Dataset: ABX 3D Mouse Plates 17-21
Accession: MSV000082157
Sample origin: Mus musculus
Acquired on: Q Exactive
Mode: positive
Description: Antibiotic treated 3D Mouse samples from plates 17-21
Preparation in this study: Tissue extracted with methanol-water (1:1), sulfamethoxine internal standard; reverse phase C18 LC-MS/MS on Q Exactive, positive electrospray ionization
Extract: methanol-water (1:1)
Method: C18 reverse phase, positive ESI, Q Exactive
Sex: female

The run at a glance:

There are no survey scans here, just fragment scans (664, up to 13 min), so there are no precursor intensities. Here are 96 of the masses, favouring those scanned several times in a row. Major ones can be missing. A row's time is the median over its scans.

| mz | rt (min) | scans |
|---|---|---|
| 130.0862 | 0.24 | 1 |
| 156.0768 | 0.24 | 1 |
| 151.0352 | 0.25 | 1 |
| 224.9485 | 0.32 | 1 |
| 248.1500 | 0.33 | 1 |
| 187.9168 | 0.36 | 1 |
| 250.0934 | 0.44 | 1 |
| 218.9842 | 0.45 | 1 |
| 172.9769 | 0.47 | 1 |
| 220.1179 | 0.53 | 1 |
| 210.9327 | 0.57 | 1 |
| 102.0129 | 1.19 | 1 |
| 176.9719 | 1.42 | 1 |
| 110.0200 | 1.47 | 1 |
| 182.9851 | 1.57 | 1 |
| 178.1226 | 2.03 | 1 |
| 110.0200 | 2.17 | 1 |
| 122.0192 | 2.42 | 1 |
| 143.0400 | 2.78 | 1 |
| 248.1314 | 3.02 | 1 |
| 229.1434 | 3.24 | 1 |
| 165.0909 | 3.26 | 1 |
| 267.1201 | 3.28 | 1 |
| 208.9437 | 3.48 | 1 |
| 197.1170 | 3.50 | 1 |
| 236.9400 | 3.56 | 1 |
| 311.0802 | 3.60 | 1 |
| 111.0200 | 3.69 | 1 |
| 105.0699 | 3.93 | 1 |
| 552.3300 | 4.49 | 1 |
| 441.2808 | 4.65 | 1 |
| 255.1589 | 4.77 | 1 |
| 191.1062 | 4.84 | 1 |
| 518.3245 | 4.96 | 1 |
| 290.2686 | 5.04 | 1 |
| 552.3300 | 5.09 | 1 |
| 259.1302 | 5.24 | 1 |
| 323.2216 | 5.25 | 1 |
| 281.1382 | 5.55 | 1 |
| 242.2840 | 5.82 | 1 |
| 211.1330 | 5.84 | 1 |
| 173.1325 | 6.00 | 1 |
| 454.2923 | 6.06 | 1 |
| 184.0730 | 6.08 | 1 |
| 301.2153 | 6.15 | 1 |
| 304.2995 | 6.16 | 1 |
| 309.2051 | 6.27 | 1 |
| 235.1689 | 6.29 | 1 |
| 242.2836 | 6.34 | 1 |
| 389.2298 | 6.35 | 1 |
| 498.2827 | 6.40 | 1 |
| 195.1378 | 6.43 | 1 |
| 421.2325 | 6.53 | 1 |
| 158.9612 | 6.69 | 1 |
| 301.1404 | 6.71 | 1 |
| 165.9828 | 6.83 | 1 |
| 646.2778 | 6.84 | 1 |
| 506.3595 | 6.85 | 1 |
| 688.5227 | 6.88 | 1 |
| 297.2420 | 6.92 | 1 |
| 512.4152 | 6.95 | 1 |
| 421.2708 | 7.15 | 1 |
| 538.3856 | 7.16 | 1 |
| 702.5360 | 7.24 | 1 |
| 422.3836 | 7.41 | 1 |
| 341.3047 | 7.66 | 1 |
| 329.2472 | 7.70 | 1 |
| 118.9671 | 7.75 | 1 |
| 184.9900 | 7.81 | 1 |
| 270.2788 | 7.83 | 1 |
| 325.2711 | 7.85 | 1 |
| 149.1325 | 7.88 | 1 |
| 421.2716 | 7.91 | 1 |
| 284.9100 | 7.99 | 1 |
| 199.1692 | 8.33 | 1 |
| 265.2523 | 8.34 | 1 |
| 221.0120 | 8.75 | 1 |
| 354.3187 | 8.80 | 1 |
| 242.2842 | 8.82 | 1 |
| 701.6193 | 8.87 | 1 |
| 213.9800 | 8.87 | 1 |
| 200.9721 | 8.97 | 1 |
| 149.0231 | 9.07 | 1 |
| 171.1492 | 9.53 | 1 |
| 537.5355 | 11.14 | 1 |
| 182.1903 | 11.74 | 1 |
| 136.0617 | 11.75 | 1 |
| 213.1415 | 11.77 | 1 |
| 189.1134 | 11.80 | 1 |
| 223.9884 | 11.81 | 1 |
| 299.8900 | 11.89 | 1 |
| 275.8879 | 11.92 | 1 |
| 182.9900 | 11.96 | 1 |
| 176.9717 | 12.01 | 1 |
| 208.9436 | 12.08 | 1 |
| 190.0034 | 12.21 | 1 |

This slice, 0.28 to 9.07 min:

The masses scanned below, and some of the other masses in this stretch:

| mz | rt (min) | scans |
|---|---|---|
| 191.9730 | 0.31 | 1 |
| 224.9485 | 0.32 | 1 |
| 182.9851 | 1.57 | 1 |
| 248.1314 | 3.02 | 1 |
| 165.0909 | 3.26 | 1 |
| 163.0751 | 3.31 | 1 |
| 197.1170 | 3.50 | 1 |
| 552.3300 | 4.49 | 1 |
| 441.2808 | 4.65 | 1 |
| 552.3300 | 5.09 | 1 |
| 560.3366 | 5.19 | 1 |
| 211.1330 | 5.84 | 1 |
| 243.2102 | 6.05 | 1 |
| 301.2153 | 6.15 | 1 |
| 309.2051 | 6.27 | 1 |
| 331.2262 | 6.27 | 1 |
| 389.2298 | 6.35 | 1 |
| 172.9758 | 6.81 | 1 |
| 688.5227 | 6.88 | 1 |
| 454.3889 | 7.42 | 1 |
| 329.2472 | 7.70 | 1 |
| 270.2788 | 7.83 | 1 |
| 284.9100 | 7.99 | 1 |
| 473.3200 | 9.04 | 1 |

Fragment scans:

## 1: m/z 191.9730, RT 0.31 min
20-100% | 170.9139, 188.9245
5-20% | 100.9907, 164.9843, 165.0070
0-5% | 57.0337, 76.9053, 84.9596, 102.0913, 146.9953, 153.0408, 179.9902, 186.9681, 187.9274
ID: Likely inorganic or metal-containing ion.

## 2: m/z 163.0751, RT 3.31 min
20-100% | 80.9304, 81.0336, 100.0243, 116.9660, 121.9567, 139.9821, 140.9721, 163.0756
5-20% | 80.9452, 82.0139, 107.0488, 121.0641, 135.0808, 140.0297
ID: Ion formula C10H11O2+; adduct and structure open. A better scan would help confirm this. Much of the strong signal is not assigned to this ion.

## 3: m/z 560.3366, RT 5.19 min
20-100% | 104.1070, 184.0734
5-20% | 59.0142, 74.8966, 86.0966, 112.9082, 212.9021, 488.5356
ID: Formula candidates: C35H46NO5+ 0.55. Under C35H46NO5+: assigned product ions: 104.1070 C5H14NO+, 86.0966 C5H12N+.

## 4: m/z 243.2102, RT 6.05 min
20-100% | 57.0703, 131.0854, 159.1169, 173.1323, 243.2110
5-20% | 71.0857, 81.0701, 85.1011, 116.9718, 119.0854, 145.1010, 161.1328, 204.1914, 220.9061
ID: Ion formula probably C18H27+. A better scan would help confirm this.
Annotated peaks:
- 243.2110 precursor
- 173.1323 C13H17+ (C5H10 lost)
- 161.1328 C12H17+ (C6H10 lost)
- 159.1169 C12H15+ (C6H12 lost)
- 145.1010 C11H13+ (C7H14 lost)
- 131.0854 C10H11+
- 119.0854 C9H11+
- 85.1011 C6H13+
- 81.0701 C6H9+
- 71.0857 C5H11+
- 57.0703 C4H9+

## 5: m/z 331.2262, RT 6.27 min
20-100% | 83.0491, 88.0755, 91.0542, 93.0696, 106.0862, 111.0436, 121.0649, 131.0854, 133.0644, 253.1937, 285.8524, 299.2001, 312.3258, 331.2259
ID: C21H31O3+; most likely C21H30O3 as [M+H]+. No structure assigned.
Chance of each structure for C21H30O3 [M+H]+:
- Bezisterim, C#CC1(O)CCC2C3C(O)C=C4CC(O)CCC4(C)C3CCC21C 0.23
- none of these 0.77
Annotated peaks:
- 331.2259 precursor
- 299.2001 C20H27O2+ (CH4O lost)
- 133.0644 C9H9O+
- 131.0854 C10H11+
- 121.0649 C8H9O+
- 111.0436 C6H7O2+
- 93.0696 C7H9+
- 91.0542 C7H7+
- 83.0491 C5H7O+

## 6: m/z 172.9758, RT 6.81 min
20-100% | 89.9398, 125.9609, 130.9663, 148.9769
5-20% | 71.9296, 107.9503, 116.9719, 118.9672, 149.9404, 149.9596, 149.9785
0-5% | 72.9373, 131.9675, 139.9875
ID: Likely inorganic or metal-containing ion.

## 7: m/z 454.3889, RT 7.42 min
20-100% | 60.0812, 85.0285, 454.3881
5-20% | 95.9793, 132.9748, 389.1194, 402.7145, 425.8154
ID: Ion formula probably C27H52NO4+.
Annotated peaks:
- 454.3881 precursor
- 85.0285 C4H5O2+
- 60.0812 C3H10N+

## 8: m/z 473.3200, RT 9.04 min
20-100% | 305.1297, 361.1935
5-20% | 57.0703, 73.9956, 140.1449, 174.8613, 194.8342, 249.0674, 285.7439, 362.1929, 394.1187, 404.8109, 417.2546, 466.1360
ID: C29H46O3P+; most likely C29H45O3P as [M+H]+. No structure assigned. Likely class: Benzene and substituted derivatives.
Chance of each structure for C29H45O3P [M+H]+:
- CC(C)(C)c1ccc(OP(C)(=O)Oc2ccc(C(C)(C)C)cc2C(C)(C)C)c(C(C)(C)C)c1 0.25
- bis(2,4-ditert-butylphenyl) methyl phosphite, COP(Oc1ccc(C(C)(C)C)cc1C(C)(C)C)Oc1ccc(C(C)(C)C)cc1C(C)(C)C 0.14
- Cc1cc(C(C)(C)C)c(OP(O)Oc2ccc(C(C)(C)C)cc2C(C)(C)C)c(C(C)(C)C)c1 0.11
- none of these 0.50
Annotated peaks:
- 417.2546 C25H38O3P+ (C4H8 lost)
- 361.1935 C21H30O3P+
- 305.1297 C17H22O3P+
- 249.0674 C13H14O3P+
- 57.0703 C4H9+

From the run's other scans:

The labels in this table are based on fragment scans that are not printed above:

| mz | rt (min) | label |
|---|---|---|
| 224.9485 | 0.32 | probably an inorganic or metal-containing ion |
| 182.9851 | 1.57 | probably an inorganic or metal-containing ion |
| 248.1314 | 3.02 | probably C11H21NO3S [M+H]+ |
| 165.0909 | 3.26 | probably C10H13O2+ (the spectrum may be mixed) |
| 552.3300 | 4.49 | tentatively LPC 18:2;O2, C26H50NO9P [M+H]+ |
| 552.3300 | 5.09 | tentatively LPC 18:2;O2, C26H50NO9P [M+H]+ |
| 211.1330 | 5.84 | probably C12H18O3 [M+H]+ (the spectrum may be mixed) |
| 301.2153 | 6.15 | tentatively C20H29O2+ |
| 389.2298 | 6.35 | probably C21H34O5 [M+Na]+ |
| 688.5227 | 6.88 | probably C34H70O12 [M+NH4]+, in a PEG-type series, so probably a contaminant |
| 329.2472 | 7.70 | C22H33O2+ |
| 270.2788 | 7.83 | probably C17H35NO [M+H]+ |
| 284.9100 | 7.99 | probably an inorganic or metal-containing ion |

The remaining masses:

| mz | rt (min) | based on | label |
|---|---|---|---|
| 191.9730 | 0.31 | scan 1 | probably an inorganic or metal-containing ion |
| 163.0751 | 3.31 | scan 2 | probably C10H11O2+ (the spectrum may be mixed) |
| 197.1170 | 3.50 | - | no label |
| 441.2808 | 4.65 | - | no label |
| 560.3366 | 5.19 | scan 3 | no label |
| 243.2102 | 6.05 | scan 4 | tentatively C18H27+ |
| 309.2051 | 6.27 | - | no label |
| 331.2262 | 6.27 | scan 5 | probably C21H30O3 [M+H]+ |
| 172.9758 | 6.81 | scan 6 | probably an inorganic or metal-containing ion |
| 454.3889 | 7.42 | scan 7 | tentatively C27H52NO4+ |
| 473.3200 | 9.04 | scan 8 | probably C29H45O3P [M+H]+ |